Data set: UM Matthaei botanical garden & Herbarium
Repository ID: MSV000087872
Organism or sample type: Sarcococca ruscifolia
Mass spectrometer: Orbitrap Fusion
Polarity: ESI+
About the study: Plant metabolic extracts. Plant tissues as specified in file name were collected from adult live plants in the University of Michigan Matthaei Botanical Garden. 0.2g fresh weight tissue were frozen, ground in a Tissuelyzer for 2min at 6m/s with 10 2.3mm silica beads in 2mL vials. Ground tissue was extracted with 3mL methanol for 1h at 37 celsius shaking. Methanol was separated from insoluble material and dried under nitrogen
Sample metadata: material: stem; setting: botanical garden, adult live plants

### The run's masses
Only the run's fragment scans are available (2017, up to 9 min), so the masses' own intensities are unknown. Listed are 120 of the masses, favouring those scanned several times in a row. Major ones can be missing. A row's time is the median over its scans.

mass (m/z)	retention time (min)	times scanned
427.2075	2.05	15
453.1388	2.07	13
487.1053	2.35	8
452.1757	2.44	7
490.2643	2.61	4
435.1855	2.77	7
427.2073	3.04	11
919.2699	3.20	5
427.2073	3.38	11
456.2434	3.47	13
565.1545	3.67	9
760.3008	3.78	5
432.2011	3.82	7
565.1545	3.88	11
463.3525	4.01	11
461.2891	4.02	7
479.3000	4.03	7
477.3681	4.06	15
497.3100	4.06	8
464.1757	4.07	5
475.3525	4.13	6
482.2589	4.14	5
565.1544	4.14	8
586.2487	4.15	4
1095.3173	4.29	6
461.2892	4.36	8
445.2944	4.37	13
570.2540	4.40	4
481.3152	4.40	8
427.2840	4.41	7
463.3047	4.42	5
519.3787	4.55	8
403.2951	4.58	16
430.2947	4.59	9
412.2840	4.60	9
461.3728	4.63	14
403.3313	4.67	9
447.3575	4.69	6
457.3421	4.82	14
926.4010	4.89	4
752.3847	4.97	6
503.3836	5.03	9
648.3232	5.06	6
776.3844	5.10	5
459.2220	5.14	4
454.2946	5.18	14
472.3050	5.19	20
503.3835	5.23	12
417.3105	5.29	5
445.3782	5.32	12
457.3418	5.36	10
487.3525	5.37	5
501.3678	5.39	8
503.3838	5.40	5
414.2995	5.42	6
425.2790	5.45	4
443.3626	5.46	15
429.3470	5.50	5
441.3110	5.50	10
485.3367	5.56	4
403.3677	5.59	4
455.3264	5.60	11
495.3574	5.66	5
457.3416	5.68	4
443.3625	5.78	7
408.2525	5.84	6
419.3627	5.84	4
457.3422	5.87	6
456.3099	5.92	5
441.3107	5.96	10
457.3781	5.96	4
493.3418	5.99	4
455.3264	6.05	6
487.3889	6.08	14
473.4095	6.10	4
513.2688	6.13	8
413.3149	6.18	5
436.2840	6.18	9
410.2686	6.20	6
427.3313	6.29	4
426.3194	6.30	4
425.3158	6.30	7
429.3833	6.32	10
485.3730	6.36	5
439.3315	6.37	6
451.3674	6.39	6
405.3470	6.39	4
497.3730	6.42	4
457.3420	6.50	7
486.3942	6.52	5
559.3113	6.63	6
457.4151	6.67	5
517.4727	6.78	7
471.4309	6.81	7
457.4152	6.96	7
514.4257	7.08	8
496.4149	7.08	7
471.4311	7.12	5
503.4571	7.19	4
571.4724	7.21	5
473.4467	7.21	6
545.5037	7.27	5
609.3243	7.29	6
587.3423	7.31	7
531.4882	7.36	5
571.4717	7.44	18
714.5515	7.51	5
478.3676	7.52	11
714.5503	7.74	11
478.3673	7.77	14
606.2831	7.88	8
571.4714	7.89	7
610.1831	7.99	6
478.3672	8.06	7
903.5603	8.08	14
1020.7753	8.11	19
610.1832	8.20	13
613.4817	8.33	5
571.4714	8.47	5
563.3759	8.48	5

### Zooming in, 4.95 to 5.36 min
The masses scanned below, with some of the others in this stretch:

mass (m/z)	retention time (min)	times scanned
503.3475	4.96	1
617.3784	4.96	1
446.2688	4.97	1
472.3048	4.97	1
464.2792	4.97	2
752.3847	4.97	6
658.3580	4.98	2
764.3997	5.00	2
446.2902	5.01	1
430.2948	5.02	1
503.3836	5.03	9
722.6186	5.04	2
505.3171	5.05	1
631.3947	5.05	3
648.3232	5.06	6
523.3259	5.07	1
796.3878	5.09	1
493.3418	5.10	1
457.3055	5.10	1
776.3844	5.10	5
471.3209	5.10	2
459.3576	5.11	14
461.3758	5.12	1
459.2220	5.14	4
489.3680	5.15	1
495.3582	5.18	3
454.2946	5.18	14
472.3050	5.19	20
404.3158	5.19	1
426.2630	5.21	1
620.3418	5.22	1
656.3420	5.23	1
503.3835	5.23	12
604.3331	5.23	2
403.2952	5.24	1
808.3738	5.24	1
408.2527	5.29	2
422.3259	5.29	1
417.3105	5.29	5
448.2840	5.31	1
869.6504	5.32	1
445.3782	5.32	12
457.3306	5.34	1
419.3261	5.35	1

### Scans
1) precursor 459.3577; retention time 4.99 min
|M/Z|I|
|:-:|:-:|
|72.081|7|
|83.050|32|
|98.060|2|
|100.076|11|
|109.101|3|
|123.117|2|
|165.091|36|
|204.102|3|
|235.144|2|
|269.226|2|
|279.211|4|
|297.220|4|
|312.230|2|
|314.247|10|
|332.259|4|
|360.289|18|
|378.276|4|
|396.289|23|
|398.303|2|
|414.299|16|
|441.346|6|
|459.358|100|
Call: Ion C28H47N2O3+, likely [M+H]+ of C28H46N2O3; structure open. Class: Steroids and steroid derivatives.
Peaks: m/z 459.358 C28H47N2O3+ (precursor) | m/z 441.346 C28H45N2O2+ (H2O lost) | m/z 414.299 C26H40NO3+ (C2H7N lost) | m/z 396.289 C26H38NO2+ | m/z 360.289 C23H38NO2+ (C5H9NO lost) | m/z 332.259 C21H34NO2+ | m/z 314.247 C21H32NO+ | m/z 297.220 C21H29O+ | m/z 269.226 C20H29+ | m/z 235.144 C13H19N2O2+ | m/z 204.102 C12H14NO2+ | m/z 165.091 C10H13O2+ | m/z 123.117 C9H15+ | m/z 109.101 C8H13+ | m/z 100.076 C5H10NO+ | m/z 98.060 C5H8NO+ | m/z 83.050 C5H7O+ | m/z 72.081 C4H10N+

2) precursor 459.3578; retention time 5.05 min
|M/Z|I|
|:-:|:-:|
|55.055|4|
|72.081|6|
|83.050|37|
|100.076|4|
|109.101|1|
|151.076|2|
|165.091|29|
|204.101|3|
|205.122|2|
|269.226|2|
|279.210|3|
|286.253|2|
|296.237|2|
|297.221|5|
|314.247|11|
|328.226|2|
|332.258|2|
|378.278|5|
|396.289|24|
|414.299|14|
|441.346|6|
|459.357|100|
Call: Ion C28H47N2O3+, likely [M+H]+ of C28H46N2O3; structure open.
Peaks: m/z 459.357 C28H47N2O3+ (precursor) | m/z 441.346 C28H45N2O2+ (H2O lost) | m/z 414.299 C26H40NO3+ (C2H7N lost) | m/z 396.289 C26H38NO2+ | m/z 378.278 C26H36NO+ | m/z 332.258 C21H34NO2+ | m/z 328.226 C21H30NO2+ | m/z 314.247 C21H32NO+ | m/z 297.221 C21H29O+ | m/z 296.237 C21H30N+ | m/z 286.253 C20H32N+ | m/z 269.226 C20H29+ | m/z 205.122 C13H17O2+ | m/z 204.101 C12H14NO2+ | m/z 165.091 C10H13O2+ | m/z 151.076 C9H11O2+ | m/z 100.076 C5H10NO+ | m/z 83.050 C5H7O+ | m/z 72.081 C4H10N+ | m/z 55.055 C4H7+

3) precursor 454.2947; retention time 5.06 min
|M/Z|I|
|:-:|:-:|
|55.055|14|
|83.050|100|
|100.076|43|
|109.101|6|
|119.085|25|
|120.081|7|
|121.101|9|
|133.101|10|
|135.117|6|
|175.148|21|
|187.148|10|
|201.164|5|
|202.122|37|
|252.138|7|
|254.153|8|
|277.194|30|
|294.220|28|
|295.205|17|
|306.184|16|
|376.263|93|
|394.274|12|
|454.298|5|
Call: Composition C28H40NO4+; not identified further.
Peaks: m/z 454.298 C28H40NO4+ (precursor) | m/z 394.274 C26H36NO2+ (C2H4O2 lost) | m/z 376.263 C26H34NO+ (C2H6O3 lost) | m/z 306.184 C21H24NO+ | m/z 295.205 C21H27O+ | m/z 277.194 C21H25+ | m/z 254.153 C17H20NO+ | m/z 252.138 C17H18NO+ | m/z 202.122 C13H16NO+ | m/z 201.164 C15H21+ | m/z 187.148 C14H19+ | m/z 175.148 C13H19+ | m/z 135.117 C10H15+ | m/z 133.101 C10H13+ | m/z 121.101 C9H13+ | m/z 120.081 C8H10N+ | m/z 119.085 C9H11+ | m/z 109.101 C8H13+ | m/z 100.076 C5H10NO+ | m/z 83.050 C5H7O+ | m/z 55.055 C4H7+

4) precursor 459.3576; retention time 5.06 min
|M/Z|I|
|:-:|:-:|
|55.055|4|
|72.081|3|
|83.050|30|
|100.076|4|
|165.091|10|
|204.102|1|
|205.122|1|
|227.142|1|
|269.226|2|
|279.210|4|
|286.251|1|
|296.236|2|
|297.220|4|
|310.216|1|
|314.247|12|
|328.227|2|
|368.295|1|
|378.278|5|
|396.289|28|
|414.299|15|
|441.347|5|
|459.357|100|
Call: Ion C28H47N2O3+, likely [M+H]+ of C28H46N2O3; structure open.
Peaks: m/z 459.357 C28H47N2O3+ (precursor) | m/z 441.347 C28H45N2O2+ (H2O lost) | m/z 414.299 C26H40NO3+ (C2H7N lost) | m/z 396.289 C26H38NO2+ | m/z 378.278 C26H36NO+ | m/z 328.227 C21H30NO2+ | m/z 314.247 C21H32NO+ | m/z 297.220 C21H29O+ | m/z 269.226 C20H29+ | m/z 204.102 C12H14NO2+ | m/z 165.091 C10H13O2+ | m/z 100.076 C5H10NO+ | m/z 83.050 C5H7O+ | m/z 72.081 C4H10N+ | m/z 55.055 C4H7+
Chance of each structure for C28H46N2O3 [M+H]+: CC=C(C)C(=O)NC1C(O)CC2(C)C3CCC4(C)C(=CCC4C(C)N(C)C)C3CCC2C1O: 0.11 | CC(C)=CC(=O)NC1C(O)CC2(C)C(CCC3C4CC=C(C(C)N(C)C)C4(C)CCC32)C1O: 0.10 | not listed: 0.79

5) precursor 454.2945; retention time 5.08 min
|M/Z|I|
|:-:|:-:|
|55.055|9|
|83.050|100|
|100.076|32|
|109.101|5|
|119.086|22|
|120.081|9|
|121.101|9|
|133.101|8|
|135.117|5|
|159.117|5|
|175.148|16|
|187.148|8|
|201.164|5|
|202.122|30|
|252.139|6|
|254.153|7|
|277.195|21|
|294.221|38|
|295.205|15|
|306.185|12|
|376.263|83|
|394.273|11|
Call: Composition C28H40NO4+; not identified further.
Peaks: m/z 376.263 C26H34NO+ (C2H6O3 lost) | m/z 306.185 C21H24NO+ | m/z 295.205 C21H27O+ | m/z 294.221 C21H28N+ | m/z 277.195 C21H25+ | m/z 254.153 C17H20NO+ | m/z 252.139 C17H18NO+ | m/z 202.122 C13H16NO+ | m/z 201.164 C15H21+ | m/z 187.148 C14H19+ | m/z 175.148 C13H19+ | m/z 159.117 C12H15+ | m/z 135.117 C10H15+ | m/z 133.101 C10H13+ | m/z 121.101 C9H13+ | m/z 120.081 C8H10N+ | m/z 119.086 C9H11+ | m/z 109.101 C8H13+ | m/z 100.076 C5H10NO+ | m/z 83.050 C5H7O+ | m/z 55.055 C4H7+

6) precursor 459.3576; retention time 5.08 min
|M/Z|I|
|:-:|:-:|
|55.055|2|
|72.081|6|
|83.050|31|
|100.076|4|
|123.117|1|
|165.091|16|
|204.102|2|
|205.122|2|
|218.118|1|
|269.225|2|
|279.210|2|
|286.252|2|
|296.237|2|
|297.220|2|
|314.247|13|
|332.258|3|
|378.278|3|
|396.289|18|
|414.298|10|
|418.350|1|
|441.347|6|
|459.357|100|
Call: Ion C28H47N2O3+, likely [M+H]+ of C28H46N2O3; structure open. Class: Steroids and steroid derivatives.
Peaks: m/z 459.357 C28H47N2O3+ (precursor) | m/z 441.347 C28H45N2O2+ (H2O lost) | m/z 396.289 C26H38NO2+ | m/z 378.278 C26H36NO+ | m/z 332.258 C21H34NO2+ | m/z 314.247 C21H32NO+ | m/z 296.237 C21H30N+ | m/z 286.252 C20H32N+ | m/z 205.122 C13H17O2+ | m/z 204.102 C12H14NO2+ | m/z 165.091 C10H13O2+ | m/z 123.117 C9H15+ | m/z 100.076 C5H10NO+ | m/z 83.050 C5H7O+ | m/z 72.081 C4H10N+ | m/z 55.055 C4H7+

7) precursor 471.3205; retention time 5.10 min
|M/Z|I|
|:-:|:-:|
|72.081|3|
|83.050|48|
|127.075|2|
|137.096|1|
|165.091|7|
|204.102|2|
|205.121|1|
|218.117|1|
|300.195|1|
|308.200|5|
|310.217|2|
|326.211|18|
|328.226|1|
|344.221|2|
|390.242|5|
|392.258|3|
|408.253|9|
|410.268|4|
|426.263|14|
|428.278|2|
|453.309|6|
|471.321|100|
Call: Composition C28H43N2O4+; not identified further.
Peaks: m/z 471.321 C28H43N2O4+ (precursor) | m/z 428.278 C26H38NO4+ (C2H5N lost) | m/z 426.263 C26H36NO4+ (C2H7N lost) | m/z 410.268 C26H36NO3+ (C2H7NO lost) | m/z 408.253 C26H34NO3+ | m/z 392.258 C26H34NO2+ | m/z 390.242 C26H32NO2+ | m/z 344.221 C21H30NO3+ | m/z 326.211 C21H28NO2+ | m/z 308.200 C21H26NO+ | m/z 165.091 C10H13O2+ | m/z 83.050 C5H7O+ | m/z 72.081 C4H10N+

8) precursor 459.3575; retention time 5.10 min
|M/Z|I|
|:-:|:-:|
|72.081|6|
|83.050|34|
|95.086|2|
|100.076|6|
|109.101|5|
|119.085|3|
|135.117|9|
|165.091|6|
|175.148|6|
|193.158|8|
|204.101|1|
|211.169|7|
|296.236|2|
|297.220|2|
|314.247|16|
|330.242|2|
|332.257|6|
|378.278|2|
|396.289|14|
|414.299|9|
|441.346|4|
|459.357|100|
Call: Ion C28H47N2O3+, likely [M+H]+ of C28H46N2O3; structure open.
Peaks: m/z 459.357 C28H47N2O3+ (precursor) | m/z 441.346 C28H45N2O2+ (H2O lost) | m/z 414.299 C26H40NO3+ (C2H7N lost) | m/z 396.289 C26H38NO2+ | m/z 332.257 C21H34NO2+ | m/z 330.242 C21H32NO2+ | m/z 314.247 C21H32NO+ | m/z 211.169 C13H23O2+ | m/z 204.101 C12H14NO2+ | m/z 193.158 C13H21O+ | m/z 175.148 C13H19+ | m/z 165.091 C10H13O2+ | m/z 135.117 C10H15+ | m/z 119.085 C9H11+ | m/z 109.101 C8H13+ | m/z 100.076 C5H10NO+ | m/z 95.086 C7H11+ | m/z 83.050 C5H7O+ | m/z 72.081 C4H10N+

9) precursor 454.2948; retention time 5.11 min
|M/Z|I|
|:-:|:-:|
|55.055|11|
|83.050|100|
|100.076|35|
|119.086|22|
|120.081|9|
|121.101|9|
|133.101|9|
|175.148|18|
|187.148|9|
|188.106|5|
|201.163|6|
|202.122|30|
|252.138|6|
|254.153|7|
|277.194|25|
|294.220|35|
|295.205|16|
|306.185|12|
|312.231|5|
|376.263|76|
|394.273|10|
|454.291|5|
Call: Composition C28H40NO4+; not identified further.
Peaks: m/z 454.291 C28H40NO4+ (precursor) | m/z 394.273 C26H36NO2+ (C2H4O2 lost) | m/z 376.263 C26H34NO+ (C2H6O3 lost) | m/z 312.231 C21H30NO+ | m/z 306.185 C21H24NO+ | m/z 295.205 C21H27O+ | m/z 277.194 C21H25+ | m/z 254.153 C17H20NO+ | m/z 252.138 C17H18NO+ | m/z 202.122 C13H16NO+ | m/z 201.163 C15H21+ | m/z 188.106 C12H14NO+ | m/z 187.148 C14H19+ | m/z 175.148 C13H19+ | m/z 133.101 C10H13+ | m/z 121.101 C9H13+ | m/z 120.081 C8H10N+ | m/z 119.086 C9H11+ | m/z 100.076 C5H10NO+ | m/z 83.050 C5H7O+ | m/z 55.055 C4H7+

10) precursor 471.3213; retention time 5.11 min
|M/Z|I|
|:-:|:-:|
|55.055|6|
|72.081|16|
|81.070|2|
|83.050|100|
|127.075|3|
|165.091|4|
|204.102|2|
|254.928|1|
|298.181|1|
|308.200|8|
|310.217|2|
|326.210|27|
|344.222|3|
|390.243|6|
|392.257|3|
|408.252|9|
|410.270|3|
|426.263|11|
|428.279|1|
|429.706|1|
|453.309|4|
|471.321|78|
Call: Composition C28H43N2O4+; not identified further. Class: Steroids and steroid derivatives.
Peaks: m/z 471.321 C28H43N2O4+ (precursor) | m/z 426.263 C26H36NO4+ (C2H7N lost) | m/z 408.252 C26H34NO3+ | m/z 390.243 C26H32NO2+ | m/z 326.210 C21H28NO2+ | m/z 308.200 C21H26NO+ | m/z 83.050 C5H7O+ | m/z 72.081 C4H10N+ | m/z 55.055 C4H7+

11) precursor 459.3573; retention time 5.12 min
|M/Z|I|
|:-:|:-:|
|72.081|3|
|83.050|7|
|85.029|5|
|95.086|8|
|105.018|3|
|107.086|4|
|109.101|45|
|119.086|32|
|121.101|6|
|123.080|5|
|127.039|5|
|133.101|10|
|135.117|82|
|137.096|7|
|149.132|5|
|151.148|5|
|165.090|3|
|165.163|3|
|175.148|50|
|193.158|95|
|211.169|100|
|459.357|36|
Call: Composition C28H47N2O3+; not identified further.
Peaks: m/z 459.357 C28H47N2O3+ (precursor) | m/z 211.169 C13H23O2+ | m/z 193.158 C13H21O+ | m/z 175.148 C13H19+ | m/z 151.148 C11H19+ | m/z 149.132 C11H17+ | m/z 137.096 C9H13O+ | m/z 135.117 C10H15+ | m/z 133.101 C10H13+ | m/z 127.039 C6H7O3+ | m/z 123.080 C8H11O+ | m/z 121.101 C9H13+ | m/z 119.086 C9H11+ | m/z 109.101 C8H13+ | m/z 107.086 C8H11+ | m/z 95.086 C7H11+ | m/z 85.029 C4H5O2+ | m/z 83.050 C5H7O+

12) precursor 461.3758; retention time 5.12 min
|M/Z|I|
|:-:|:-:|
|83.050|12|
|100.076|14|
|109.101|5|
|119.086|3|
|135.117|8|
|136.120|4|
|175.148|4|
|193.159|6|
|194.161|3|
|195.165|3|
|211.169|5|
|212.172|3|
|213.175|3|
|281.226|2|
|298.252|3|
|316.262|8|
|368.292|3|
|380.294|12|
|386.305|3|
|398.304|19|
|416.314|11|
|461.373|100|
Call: Small ions: 135.117 C10H15+, 119.086 C9H11+, 109.101 C8H13+, 100.076 C5H10NO+, 83.050 C5H7O+.

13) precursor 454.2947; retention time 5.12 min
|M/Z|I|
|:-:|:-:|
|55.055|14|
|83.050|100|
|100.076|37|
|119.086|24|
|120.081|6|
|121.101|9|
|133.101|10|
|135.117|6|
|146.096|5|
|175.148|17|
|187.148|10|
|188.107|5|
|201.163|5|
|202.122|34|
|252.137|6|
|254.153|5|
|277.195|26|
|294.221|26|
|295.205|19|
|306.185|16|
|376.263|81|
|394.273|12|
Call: Composition C28H40NO4+; not identified further.
Peaks: m/z 394.273 C26H36NO2+ (C2H4O2 lost) | m/z 376.263 C26H34NO+ (C2H6O3 lost) | m/z 306.185 C21H24NO+ | m/z 295.205 C21H27O+ | m/z 294.221 C21H28N+ | m/z 277.195 C21H25+ | m/z 254.153 C17H20NO+ | m/z 202.122 C13H16NO+ | m/z 201.163 C15H21+ | m/z 188.107 C12H14NO+ | m/z 187.148 C14H19+ | m/z 175.148 C13H19+ | m/z 146.096 C10H12N+ | m/z 135.117 C10H15+ | m/z 133.101 C10H13+ | m/z 121.101 C9H13+ | m/z 120.081 C8H10N+ | m/z 119.086 C9H11+ | m/z 100.076 C5H10NO+ | m/z 83.050 C5H7O+ | m/z 55.055 C4H7+

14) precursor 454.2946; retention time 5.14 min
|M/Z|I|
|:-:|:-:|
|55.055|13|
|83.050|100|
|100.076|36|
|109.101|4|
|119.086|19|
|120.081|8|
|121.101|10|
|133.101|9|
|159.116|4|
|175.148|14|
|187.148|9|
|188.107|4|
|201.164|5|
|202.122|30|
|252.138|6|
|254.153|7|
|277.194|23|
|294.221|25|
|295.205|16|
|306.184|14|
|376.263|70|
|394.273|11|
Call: Composition C28H40NO4+; not identified further.
Peaks: m/z 394.273 C26H36NO2+ (C2H4O2 lost) | m/z 376.263 C26H34NO+ (C2H6O3 lost) | m/z 295.205 C21H27O+ | m/z 294.221 C21H28N+ | m/z 277.194 C21H25+ | m/z 254.153 C17H20NO+ | m/z 252.138 C17H18NO+ | m/z 202.122 C13H16NO+ | m/z 201.164 C15H21+ | m/z 188.107 C12H14NO+ | m/z 187.148 C14H19+ | m/z 175.148 C13H19+ | m/z 159.116 C12H15+ | m/z 133.101 C10H13+ | m/z 121.101 C9H13+ | m/z 120.081 C8H10N+ | m/z 119.086 C9H11+ | m/z 109.101 C8H13+ | m/z 100.076 C5H10NO+ | m/z 83.050 C5H7O+ | m/z 55.055 C4H7+

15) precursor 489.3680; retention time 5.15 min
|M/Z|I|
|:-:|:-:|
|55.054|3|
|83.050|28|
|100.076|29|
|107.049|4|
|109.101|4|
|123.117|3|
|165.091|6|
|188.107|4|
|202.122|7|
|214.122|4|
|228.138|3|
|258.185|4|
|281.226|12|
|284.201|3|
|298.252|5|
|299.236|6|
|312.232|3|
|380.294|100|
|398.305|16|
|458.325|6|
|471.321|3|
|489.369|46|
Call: Ion C29H49N2O4+, likely [M+H]+ of C29H48N2O4; structure open. Class: Steroids and steroid derivatives.
Peaks: m/z 489.369 C29H49N2O4+ (precursor) | m/z 458.325 C28H44NO4+ (CH5N lost) | m/z 398.305 C26H40NO2+ (C3H9NO2 lost) | m/z 380.294 C26H38NO+ | m/z 299.236 C21H31O+ | m/z 281.226 C21H29+ | m/z 214.122 C14H16NO+ | m/z 202.122 C13H16NO+ | m/z 188.107 C12H14NO+ | m/z 165.091 C10H13O2+ | m/z 100.076 C5H10NO+ | m/z 83.050 C5H7O+

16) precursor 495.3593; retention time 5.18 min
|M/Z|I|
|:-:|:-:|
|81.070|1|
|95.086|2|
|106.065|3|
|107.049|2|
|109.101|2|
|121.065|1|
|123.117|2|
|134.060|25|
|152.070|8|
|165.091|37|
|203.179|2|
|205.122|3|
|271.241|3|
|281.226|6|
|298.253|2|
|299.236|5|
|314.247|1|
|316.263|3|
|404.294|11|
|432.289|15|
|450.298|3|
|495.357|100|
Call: Ion formula probably C31H47N2O3+.
Peaks: m/z 495.357 C31H47N2O3+ (precursor) | m/z 432.289 C29H38NO2+ | m/z 404.294 C28H38NO+ (C3H9NO2 lost) | m/z 316.263 C21H34NO+ | m/z 299.236 C21H31O+ | m/z 298.253 C21H32N+ | m/z 281.226 C21H29+ | m/z 271.241 C20H31+ | m/z 205.122 C13H17O2+ | m/z 203.179 C15H23+ | m/z 165.091 C10H13O2+ | m/z 152.070 C8H10NO2+ | m/z 134.060 C8H8NO+ | m/z 123.117 C9H15+ | m/z 109.101 C8H13+ | m/z 107.049 C7H7O+ | m/z 106.065 C7H8N+ | m/z 95.086 C7H11+

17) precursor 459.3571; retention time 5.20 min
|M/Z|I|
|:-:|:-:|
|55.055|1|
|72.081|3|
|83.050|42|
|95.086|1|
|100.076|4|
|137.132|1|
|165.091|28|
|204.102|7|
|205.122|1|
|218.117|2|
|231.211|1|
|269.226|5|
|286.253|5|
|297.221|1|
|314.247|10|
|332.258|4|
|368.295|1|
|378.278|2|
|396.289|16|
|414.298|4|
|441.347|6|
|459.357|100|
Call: Ion C28H47N2O3+, likely [M+H]+ of C28H46N2O3; structure open.
Peaks: m/z 459.357 C28H47N2O3+ (precursor) | m/z 441.347 C28H45N2O2+ (H2O lost) | m/z 396.289 C26H38NO2+ | m/z 378.278 C26H36NO+ | m/z 332.258 C21H34NO2+ | m/z 314.247 C21H32NO+ | m/z 286.253 C20H32N+ | m/z 269.226 C20H29+ | m/z 218.117 C13H16NO2+ | m/z 204.102 C12H14NO2+ | m/z 165.091 C10H13O2+ | m/z 100.076 C5H10NO+ | m/z 83.050 C5H7O+ | m/z 72.081 C4H10N+

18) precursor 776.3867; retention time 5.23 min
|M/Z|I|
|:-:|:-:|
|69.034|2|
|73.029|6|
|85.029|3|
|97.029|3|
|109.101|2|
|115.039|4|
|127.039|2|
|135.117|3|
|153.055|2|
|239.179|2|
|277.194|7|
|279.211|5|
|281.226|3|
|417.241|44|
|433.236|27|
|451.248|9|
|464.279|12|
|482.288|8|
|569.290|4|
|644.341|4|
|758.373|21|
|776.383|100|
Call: Small ions: 135.117 C10H15+, 127.039 C6H7O3+, 115.039 C5H7O3+, 109.101 C8H13+, 97.029 C5H5O2+, 85.029 C4H5O2+.

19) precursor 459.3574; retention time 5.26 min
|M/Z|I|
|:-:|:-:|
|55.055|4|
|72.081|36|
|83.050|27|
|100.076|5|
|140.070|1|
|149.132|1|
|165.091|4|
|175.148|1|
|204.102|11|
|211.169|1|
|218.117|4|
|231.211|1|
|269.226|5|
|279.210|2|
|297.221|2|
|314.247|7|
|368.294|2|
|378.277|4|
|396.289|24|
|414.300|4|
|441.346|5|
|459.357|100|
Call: Ion C28H47N2O3+, likely [M+H]+ of C28H46N2O3; structure open.
Peaks: m/z 459.357 C28H47N2O3+ (precursor) | m/z 414.300 C26H40NO3+ (C2H7N lost) | m/z 396.289 C26H38NO2+ | m/z 368.294 C25H38NO+ (C3H9NO2 lost) | m/z 314.247 C21H32NO+ | m/z 297.221 C21H29O+ | m/z 269.226 C20H29+ | m/z 218.117 C13H16NO2+ | m/z 211.169 C13H23O2+ | m/z 204.102 C12H14NO2+ | m/z 165.091 C10H13O2+ | m/z 100.076 C5H10NO+ | m/z 83.050 C5H7O+ | m/z 72.081 C4H10N+ | m/z 55.055 C4H7+

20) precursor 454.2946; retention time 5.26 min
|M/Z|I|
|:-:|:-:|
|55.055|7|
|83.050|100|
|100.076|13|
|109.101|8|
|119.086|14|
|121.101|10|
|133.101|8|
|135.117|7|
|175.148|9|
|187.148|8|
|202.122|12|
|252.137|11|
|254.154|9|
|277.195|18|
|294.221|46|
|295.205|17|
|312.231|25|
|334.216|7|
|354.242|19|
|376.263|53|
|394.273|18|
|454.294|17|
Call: Composition C28H40NO4+; not identified further.
Peaks: m/z 454.294 C28H40NO4+ (precursor) | m/z 376.263 C26H34NO+ (C2H6O3 lost) | m/z 354.242 C23H32NO2+ | m/z 334.216 C23H28NO+ | m/z 312.231 C21H30NO+ | m/z 295.205 C21H27O+ | m/z 294.221 C21H28N+ | m/z 277.195 C21H25+ | m/z 254.154 C17H20NO+ | m/z 252.137 C17H18NO+ | m/z 202.122 C13H16NO+ | m/z 187.148 C14H19+ | m/z 175.148 C13H19+ | m/z 135.117 C10H15+ | m/z 133.101 C10H13+ | m/z 121.101 C9H13+ | m/z 119.086 C9H11+ | m/z 109.101 C8H13+ | m/z 100.076 C5H10NO+ | m/z 83.050 C5H7O+ | m/z 55.055 C4H7+

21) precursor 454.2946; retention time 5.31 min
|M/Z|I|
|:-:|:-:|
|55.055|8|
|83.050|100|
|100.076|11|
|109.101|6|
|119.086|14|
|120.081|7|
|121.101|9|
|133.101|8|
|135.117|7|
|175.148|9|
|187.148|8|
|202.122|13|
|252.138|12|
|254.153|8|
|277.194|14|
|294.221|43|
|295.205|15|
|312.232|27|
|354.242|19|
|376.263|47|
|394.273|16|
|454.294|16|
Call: Composition C28H40NO4+; not identified further.
Peaks: m/z 454.294 C28H40NO4+ (precursor) | m/z 394.273 C26H36NO2+ (C2H4O2 lost) | m/z 376.263 C26H34NO+ (C2H6O3 lost) | m/z 354.242 C23H32NO2+ | m/z 312.232 C21H30NO+ | m/z 295.205 C21H27O+ | m/z 294.221 C21H28N+ | m/z 277.194 C21H25+ | m/z 254.153 C17H20NO+ | m/z 252.138 C17H18NO+ | m/z 202.122 C13H16NO+ | m/z 187.148 C14H19+ | m/z 175.148 C13H19+ | m/z 135.117 C10H15+ | m/z 133.101 C10H13+ | m/z 121.101 C9H13+ | m/z 120.081 C8H10N+ | m/z 119.086 C9H11+ | m/z 109.101 C8H13+ | m/z 100.076 C5H10NO+ | m/z 83.050 C5H7O+ | m/z 55.055 C4H7+

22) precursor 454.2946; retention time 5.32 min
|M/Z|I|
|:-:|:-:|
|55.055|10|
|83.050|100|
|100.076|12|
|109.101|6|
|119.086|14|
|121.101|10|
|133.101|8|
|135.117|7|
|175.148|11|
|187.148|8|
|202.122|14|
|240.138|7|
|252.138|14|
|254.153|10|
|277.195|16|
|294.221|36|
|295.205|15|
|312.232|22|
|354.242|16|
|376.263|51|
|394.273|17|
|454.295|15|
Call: Composition C28H40NO4+; not identified further.
Peaks: m/z 454.295 C28H40NO4+ (precursor) | m/z 394.273 C26H36NO2+ (C2H4O2 lost) | m/z 376.263 C26H34NO+ (C2H6O3 lost) | m/z 354.242 C23H32NO2+ | m/z 312.232 C21H30NO+ | m/z 295.205 C21H27O+ | m/z 294.221 C21H28N+ | m/z 277.195 C21H25+ | m/z 254.153 C17H20NO+ | m/z 252.138 C17H18NO+ | m/z 240.138 C16H18NO+ | m/z 202.122 C13H16NO+ | m/z 187.148 C14H19+ | m/z 175.148 C13H19+ | m/z 135.117 C10H15+ | m/z 133.101 C10H13+ | m/z 121.101 C9H13+ | m/z 119.086 C9H11+ | m/z 109.101 C8H13+ | m/z 100.076 C5H10NO+ | m/z 83.050 C5H7O+ | m/z 55.055 C4H7+

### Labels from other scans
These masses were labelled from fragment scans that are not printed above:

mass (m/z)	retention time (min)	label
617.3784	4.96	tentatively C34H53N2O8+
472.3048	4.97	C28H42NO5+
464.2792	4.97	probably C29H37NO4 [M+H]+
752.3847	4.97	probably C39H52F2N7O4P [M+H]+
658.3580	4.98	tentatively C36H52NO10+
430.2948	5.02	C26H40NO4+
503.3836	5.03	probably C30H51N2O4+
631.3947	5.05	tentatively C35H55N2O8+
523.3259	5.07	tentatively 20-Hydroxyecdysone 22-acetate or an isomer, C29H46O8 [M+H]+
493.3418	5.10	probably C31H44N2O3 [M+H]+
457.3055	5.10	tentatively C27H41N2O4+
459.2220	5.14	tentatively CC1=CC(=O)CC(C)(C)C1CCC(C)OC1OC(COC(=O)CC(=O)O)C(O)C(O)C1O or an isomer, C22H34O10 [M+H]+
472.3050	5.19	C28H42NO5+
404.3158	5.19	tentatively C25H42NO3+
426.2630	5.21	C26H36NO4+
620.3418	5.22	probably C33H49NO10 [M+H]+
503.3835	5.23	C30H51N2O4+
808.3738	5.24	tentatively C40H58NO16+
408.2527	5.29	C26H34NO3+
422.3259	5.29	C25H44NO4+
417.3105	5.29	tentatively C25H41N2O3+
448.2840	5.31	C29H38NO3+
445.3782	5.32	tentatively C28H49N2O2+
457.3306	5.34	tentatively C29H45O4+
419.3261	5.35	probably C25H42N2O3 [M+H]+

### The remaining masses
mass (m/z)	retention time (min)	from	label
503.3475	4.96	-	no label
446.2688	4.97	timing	probably [M+H-H2O]+ of the molecule that gives 464.2792 (C29H37NO4)
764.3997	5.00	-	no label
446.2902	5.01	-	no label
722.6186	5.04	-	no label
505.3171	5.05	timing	probably [M+H-H2O]+ of the molecule that gives 523.3259 (tentatively 20-Hydroxyecdysone 22-acetate or an isomer)
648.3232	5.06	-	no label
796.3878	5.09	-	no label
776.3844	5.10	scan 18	no label
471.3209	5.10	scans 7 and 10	C28H43N2O4+
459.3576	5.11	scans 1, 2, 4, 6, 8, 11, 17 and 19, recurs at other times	probably C28H46N2O3 [M+H]+ (perhaps background, or a peak's tail)
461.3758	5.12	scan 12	no label
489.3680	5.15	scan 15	probably C29H48N2O4 [M+H]+
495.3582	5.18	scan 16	tentatively C31H47N2O3+
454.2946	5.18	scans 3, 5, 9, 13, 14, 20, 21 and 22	C28H40NO4+
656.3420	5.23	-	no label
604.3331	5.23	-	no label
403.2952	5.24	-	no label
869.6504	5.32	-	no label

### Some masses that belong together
- At 4.97 min, 2 masses probably come from one molecule, C29H37NO4: 464.2792 [M+H]+ and 446.2688 [M+H-H2O]+.
- At 5.07 min, 2 masses probably come from one molecule, tentatively 20-Hydroxyecdysone 22-acetate or an isomer (C29H46O8): 523.3259 [M+H]+ and 505.3171 [M+H-H2O]+.